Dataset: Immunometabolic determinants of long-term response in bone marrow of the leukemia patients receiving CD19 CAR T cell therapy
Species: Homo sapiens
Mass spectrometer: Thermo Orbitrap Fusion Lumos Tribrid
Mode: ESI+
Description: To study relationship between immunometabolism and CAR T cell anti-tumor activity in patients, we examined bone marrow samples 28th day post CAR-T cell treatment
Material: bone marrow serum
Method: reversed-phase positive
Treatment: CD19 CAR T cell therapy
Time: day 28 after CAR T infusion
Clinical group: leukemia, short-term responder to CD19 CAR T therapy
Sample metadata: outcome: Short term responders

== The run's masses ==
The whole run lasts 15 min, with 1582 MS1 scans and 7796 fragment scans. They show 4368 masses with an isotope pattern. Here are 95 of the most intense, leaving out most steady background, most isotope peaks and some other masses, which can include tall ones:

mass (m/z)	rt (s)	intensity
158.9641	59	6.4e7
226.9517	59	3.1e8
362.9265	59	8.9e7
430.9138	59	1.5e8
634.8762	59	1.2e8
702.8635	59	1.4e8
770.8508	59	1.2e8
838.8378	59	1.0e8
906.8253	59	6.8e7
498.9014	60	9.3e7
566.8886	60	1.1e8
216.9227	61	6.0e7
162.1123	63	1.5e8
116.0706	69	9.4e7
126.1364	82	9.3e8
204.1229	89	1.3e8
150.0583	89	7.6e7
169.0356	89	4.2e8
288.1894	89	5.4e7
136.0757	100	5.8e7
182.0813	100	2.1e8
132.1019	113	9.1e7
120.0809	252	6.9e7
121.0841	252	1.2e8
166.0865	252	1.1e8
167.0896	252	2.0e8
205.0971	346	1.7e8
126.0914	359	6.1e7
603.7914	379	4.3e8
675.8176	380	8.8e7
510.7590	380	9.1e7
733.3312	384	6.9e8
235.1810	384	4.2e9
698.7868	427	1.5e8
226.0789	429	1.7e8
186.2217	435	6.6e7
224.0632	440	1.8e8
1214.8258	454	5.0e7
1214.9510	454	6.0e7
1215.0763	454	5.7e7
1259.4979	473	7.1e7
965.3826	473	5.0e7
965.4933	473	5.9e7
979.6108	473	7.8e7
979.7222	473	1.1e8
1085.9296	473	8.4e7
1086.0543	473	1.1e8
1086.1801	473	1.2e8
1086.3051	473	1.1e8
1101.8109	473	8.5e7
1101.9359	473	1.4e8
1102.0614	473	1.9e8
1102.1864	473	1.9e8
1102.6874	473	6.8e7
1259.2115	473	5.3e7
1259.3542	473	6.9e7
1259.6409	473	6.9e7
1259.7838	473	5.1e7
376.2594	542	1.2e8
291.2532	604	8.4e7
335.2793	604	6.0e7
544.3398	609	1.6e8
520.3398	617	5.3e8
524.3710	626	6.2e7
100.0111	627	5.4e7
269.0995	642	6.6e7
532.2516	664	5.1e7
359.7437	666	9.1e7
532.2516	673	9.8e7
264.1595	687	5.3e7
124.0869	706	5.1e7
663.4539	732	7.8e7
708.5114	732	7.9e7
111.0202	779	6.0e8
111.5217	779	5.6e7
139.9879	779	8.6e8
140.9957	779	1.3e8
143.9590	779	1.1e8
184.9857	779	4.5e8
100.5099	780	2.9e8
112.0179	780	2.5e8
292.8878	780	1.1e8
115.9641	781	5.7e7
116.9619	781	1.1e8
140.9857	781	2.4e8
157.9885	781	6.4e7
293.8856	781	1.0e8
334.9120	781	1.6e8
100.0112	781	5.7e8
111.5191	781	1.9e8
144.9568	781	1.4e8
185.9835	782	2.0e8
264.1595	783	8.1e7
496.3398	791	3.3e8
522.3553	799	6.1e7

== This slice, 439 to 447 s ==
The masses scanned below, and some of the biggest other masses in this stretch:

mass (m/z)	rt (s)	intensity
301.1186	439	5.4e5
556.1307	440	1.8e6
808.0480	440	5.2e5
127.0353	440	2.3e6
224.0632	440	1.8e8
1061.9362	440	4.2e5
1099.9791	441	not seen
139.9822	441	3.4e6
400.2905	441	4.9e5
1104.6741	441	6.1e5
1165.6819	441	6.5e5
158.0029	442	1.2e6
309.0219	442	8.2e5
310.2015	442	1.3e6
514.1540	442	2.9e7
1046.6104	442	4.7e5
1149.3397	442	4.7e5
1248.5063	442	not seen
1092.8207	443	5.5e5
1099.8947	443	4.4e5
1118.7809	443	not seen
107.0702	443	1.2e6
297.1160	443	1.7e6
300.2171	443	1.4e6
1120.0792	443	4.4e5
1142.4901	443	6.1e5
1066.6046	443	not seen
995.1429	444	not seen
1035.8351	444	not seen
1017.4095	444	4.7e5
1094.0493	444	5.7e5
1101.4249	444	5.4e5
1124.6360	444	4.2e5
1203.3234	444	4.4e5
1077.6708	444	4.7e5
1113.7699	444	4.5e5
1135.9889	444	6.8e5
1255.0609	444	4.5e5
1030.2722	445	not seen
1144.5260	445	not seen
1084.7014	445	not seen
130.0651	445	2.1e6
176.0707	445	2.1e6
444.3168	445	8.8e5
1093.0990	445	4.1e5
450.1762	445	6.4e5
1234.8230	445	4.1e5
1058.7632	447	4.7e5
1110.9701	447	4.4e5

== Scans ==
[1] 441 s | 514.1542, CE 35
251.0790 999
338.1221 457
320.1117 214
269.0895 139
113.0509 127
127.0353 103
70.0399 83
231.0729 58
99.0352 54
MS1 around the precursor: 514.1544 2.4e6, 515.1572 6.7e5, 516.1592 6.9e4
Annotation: Tentative composition C21H23F3N5O7+.

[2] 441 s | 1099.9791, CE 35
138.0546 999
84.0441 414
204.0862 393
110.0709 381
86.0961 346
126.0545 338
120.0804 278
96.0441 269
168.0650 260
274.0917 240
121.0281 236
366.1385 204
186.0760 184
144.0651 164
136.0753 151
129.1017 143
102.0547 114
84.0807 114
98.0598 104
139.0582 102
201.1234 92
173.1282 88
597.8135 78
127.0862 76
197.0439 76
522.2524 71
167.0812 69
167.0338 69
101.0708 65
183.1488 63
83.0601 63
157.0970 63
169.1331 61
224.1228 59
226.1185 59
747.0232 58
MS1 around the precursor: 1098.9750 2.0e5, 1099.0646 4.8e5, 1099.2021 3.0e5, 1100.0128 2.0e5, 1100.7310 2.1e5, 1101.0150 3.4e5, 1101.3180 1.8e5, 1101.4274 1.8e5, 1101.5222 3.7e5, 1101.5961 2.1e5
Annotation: No confident match or formula.

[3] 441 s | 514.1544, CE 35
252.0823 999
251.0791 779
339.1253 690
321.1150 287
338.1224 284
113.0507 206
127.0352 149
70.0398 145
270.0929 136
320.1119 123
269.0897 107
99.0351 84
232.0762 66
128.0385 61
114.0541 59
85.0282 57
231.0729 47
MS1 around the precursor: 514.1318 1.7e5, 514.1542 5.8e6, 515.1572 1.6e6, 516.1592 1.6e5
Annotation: Neutral losses: C6H8O6 to 338.1224.

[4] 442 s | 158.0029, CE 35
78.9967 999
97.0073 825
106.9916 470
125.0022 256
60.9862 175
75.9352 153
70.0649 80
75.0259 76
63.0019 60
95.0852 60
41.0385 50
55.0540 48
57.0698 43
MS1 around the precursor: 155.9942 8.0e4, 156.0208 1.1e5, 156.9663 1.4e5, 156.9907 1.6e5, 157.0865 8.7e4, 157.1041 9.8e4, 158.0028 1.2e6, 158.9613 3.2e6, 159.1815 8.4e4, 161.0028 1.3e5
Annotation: Unassigned.

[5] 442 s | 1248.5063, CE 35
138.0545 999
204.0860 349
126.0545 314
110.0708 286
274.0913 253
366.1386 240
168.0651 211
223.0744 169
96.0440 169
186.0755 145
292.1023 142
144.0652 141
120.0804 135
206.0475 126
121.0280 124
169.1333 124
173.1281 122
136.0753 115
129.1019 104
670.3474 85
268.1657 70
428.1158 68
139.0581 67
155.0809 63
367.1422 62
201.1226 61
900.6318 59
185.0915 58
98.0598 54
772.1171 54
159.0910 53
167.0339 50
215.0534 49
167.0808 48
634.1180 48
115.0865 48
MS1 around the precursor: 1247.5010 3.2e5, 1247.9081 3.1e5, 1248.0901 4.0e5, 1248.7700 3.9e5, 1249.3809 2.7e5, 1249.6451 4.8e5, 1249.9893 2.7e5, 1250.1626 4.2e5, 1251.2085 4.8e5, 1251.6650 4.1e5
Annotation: No confident match or formula.

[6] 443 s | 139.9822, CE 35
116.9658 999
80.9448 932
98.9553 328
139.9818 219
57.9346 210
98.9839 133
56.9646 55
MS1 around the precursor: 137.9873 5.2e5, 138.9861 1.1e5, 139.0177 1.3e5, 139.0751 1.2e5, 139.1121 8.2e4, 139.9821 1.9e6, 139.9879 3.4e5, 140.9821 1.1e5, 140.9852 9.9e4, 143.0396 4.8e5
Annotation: Likely inorganic or metal-containing ion.

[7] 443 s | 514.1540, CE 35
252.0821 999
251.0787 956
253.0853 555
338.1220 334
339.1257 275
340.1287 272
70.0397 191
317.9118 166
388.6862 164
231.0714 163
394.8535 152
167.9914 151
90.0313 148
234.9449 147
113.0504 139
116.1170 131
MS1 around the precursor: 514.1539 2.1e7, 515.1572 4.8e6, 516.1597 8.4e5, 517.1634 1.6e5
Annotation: Neutral losses: C6H8O6 to 338.1220.

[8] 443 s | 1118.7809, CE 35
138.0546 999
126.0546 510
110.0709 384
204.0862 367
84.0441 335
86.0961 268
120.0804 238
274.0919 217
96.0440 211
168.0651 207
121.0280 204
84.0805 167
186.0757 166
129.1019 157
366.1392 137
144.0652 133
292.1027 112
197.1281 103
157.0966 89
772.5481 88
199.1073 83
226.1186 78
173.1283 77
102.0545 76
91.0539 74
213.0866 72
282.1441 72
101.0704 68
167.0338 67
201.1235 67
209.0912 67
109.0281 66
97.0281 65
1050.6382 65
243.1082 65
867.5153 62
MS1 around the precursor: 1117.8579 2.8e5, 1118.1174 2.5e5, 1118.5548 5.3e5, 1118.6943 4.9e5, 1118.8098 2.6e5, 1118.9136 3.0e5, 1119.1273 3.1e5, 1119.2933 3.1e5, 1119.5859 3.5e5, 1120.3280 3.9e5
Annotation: No confident match or formula.

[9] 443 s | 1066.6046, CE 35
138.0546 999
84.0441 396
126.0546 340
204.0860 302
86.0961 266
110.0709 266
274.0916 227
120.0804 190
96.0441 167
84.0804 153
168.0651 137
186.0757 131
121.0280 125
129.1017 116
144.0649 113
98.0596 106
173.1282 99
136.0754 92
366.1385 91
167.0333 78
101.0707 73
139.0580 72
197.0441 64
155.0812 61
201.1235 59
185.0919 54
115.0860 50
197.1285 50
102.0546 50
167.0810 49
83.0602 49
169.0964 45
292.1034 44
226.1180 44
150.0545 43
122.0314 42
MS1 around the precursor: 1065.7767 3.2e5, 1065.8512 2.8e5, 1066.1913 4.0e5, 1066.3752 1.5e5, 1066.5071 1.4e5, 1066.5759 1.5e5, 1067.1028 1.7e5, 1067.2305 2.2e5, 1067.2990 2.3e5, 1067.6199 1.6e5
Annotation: Tentative composition C54H88N3O18+.
Peaks:
83.0602 = C4H7N2+
84.0441 = C4H6NO+
84.0804 = C5H10N+
86.0961 = C5H12N+
96.0441 = C5H6NO+
98.0596 = C5H8NO+
101.0707 = C4H9N2O+
102.0546 = C4H8NO2+
110.0709 = C5H8N3+
115.0860 = C5H11N2O+
120.0804 = C8H10N+
121.0280 = C7H5O2+
126.0546 = C6H8NO2+
129.1017 = C6H13N2O+
136.0754 = C8H10NO+
138.0546 = C7H8NO2+
144.0649 = C6H10NO3+
150.0545 = C8H8NO2+
155.0812 = C7H11N2O2+
167.0333 = C8H7O4+
167.0810 = C8H11N2O2+
168.0651 = C8H10NO3+
169.0964 = C8H13N2O2+
173.1282 = C8H17N2O2+
185.0919 = C8H13N2O3+
186.0757 = C8H12NO4+
197.0441 = C9H9O5+
197.1285 = C10H17N2O2+
201.1235 = C9H17N2O3+
204.0860 = C8H14NO5+
226.1180 = C10H16N3O3+
274.0916 = C11H16NO7+
366.1385 = C14H24NO10+
Structure candidates for C54H87N3O18 [M+H]+, most likely first:
CC(=O)NC1C(OCC2OC(OCC3OC(OC4CCC5(C)C(CCC6(C)C5CC=C5C7CC(C)(C)CCC7(C(=O)O)CCC56C)C4(C)C)C(NC(C)=O)C(O)C3O)C(NC(C)=O)C(O)C2O)OC(CO)C(O)C1O: 23%
CC(=O)NC1C(OCC2OC(OCC3OC(OC4CCC5(C)C(CCC6(C)C5CC=C5C7C(C)C(C)CCC7(C(=O)O)CCC56C)C4(C)C)C(NC(C)=O)C(O)C3O)C(NC(C)=O)C(O)C2O)OC(CO)C(O)C1O: 6%
CC(=O)NC1C(OC2C(CO)OC(OC3C(CO)OC(OC4CCC5(C)C(CCC6(C)C5CC=C5C7CC(C)(C)CCC7(C(=O)O)CCC56C)C4(C)C)C(NC(C)=O)C3O)C(NC(C)=O)C2O)OC(CO)C(O)C1O: 4%
other: 67%

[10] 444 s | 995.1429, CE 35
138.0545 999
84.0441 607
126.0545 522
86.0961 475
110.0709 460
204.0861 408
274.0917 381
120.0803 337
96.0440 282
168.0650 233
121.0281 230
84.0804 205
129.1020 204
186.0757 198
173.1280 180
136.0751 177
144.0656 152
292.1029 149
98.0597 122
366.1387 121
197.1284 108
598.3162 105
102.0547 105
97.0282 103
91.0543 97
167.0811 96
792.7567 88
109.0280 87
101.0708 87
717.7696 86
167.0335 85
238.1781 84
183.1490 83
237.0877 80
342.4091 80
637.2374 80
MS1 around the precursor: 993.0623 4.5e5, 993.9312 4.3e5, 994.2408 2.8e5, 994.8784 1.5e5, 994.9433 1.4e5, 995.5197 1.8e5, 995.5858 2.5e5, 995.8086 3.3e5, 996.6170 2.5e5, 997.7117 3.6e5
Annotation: No confident match or formula.

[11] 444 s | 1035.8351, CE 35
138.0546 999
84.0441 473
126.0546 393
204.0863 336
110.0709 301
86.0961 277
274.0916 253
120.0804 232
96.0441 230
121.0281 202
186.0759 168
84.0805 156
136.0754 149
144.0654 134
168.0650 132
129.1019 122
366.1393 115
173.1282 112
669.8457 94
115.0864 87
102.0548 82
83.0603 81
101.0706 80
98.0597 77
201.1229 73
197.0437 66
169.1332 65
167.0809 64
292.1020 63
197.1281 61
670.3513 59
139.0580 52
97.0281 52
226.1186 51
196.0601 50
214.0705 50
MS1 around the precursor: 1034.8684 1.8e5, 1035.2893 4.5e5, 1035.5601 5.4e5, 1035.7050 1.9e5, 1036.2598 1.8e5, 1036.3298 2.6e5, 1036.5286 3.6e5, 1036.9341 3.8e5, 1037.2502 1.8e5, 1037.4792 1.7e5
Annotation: Unknown.

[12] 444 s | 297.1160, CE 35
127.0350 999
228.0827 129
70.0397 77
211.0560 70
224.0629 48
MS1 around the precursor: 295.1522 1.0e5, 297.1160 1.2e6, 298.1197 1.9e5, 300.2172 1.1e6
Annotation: [M+H]+ of C13H14F2N4O2; a weak lead is CC(C(N)=O)C(O)(Cn1cncn1)c1cc(F)ccc1F or something close to it.
Peaks:
127.0350 = C7H5F2+
211.0560 = C11H9F2O2+ loss of C2H6N4
224.0629 = C10H8F2N3O+ loss of C3H7NO
228.0827 = C11H12F2NO2+ loss of C2H3N3
Structure candidates for C13H14F2N4O2 [M+H]+, most likely first:
CC(C(N)=O)C(O)(Cn1cncn1)c1cc(F)ccc1F: 42%
CC(C(N)=O)C(O)(Cn1cncn1)c1ccc(F)cc1F: 20%
other: 38%

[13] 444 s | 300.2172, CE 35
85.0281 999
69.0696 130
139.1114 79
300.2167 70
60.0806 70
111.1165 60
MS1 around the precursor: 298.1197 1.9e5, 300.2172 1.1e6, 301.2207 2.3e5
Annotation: Fragments are those of a acylcarnitine. Mass fits CAR 9:1, C16H29NO4, as [M+H]+.
Peaks:
60.0806 = C3H10N+
69.0696 = C5H9+
85.0281 = C4H5O2+
111.1165 = C8H15+
139.1114 = C9H15O+
300.2167 = C16H30NO4+ precursor

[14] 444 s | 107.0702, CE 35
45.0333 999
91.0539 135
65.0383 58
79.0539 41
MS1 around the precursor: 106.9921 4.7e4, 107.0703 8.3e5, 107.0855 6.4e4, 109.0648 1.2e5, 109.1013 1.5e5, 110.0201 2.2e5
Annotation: Likely Diethylene glycol, OCCOCCO (C4H10O3, [M+H]+). Class: Organooxygen compounds.
Peaks:
45.0333 = C2H5O+ loss of C2H6O2
Structure candidates for C4H10O3 [M+H]+, most likely first:
Diethylene glycol, OCCOCCO: 79%
other: 21%

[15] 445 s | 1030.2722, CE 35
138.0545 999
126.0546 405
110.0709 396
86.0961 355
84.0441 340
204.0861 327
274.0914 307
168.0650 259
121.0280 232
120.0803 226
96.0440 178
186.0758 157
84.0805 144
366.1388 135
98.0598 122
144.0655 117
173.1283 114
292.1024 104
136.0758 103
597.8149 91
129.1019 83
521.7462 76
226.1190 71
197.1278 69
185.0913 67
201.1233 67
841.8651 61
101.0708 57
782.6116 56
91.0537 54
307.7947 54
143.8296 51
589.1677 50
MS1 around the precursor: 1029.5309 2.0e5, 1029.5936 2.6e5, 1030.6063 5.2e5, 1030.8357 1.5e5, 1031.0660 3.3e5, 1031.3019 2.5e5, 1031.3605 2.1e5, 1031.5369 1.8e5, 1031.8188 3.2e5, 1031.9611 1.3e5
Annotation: No confident match or formula.

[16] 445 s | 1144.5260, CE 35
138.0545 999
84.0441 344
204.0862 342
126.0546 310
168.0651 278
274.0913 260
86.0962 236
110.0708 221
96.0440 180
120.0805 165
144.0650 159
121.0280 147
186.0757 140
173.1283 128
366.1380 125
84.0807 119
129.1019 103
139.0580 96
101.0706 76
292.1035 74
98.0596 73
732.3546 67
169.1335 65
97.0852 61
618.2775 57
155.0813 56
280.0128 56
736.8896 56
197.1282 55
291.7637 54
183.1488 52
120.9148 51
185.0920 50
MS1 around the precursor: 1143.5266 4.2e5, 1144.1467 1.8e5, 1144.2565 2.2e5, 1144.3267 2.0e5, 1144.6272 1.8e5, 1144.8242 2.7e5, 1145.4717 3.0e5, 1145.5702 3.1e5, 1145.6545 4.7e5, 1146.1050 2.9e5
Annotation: Unknown.

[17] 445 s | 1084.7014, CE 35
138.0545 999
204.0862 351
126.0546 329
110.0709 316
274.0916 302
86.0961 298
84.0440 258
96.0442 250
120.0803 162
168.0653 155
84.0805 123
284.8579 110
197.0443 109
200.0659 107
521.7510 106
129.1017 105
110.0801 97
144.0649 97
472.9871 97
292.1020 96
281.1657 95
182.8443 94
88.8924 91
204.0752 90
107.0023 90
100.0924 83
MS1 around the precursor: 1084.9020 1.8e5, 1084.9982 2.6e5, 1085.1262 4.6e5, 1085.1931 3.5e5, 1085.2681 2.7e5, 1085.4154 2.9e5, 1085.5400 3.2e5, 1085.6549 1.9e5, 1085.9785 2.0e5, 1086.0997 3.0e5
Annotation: No annotation.

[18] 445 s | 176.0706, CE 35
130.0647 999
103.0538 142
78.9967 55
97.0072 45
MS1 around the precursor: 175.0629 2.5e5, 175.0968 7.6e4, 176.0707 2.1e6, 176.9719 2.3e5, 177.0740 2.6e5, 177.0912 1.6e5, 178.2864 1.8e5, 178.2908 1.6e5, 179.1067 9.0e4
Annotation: C10H10NO2+; most likely C10H9NO2 as [M+H]+. No structure assigned.
Peaks:
103.0538 = C8H7+ loss of C2H3NO2
130.0647 = C9H8N+ loss of CH2O2
Structure candidates for C10H9NO2 [M+H]+, most likely first:
Indole-3-acetic acid, O=C(O)Cc1c[nH]c2ccccc12: 27%
other: 73%

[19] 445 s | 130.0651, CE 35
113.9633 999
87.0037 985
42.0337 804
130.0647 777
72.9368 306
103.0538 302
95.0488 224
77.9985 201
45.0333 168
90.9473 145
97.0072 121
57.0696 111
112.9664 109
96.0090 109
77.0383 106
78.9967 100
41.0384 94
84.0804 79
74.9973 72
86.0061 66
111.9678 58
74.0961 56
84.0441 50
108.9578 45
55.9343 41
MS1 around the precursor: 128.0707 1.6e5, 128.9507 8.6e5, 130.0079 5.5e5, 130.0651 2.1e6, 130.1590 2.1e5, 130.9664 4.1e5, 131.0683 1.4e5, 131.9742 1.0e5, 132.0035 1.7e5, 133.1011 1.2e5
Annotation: Elutes with scan 18, whose fragments include this mass, so it may be a piece formed before the scan. From this scan alone: Tentative composition C9H8N+. A better scan would help confirm this. Much of the strong signal is not assigned to this ion.

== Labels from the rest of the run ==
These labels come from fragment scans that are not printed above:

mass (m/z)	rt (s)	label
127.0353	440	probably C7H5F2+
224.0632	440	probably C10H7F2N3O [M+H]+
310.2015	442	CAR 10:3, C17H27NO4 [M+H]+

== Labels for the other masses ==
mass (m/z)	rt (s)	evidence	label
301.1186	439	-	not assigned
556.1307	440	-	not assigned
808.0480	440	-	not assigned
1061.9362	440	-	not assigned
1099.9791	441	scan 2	not assigned
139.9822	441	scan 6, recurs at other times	probably an inorganic or metal-containing ion (perhaps background, or a peak's tail)
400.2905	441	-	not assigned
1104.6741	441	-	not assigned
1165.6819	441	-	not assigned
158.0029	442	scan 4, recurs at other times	not assigned (perhaps background, or a peak's tail)
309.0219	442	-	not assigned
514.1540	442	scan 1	tentatively C21H23F3N5O7+
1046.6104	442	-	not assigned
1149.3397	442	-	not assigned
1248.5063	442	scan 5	not assigned
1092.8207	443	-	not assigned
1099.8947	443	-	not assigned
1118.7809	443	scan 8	not assigned
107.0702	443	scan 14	likely Diethylene glycol, C4H10O3 [M+H]+, usually a lab contaminant
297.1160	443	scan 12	tentatively CC(C(N)=O)C(O)(Cn1cncn1)c1cc(F)ccc1F or an isomer, C13H14F2N4O2 [M+H]+
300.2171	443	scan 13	CAR 9:1, C16H29NO4 [M+H]+
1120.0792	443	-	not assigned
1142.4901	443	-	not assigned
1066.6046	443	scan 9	tentatively C54H88N3O18+ (not in the survey scan, so doubtful)
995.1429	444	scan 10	not assigned
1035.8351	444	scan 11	not assigned
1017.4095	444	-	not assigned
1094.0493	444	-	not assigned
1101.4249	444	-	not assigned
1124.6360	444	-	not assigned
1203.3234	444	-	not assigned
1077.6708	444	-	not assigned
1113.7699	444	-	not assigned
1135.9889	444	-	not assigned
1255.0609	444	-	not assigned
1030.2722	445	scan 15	not assigned
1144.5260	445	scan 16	not assigned
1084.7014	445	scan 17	not assigned
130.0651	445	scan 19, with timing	C9H8N+, probably an in-source fragment of the molecule that gives 176.0707 (C10H9NO2)
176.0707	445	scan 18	probably C10H9NO2 [M+H]+
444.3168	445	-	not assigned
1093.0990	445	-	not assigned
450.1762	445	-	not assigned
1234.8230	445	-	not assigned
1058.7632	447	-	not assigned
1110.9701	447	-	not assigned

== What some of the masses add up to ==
- At 445 s, 2 masses probably come from one molecule, C10H9NO2: 176.0707 [M+H]+ and 130.0651 fragment.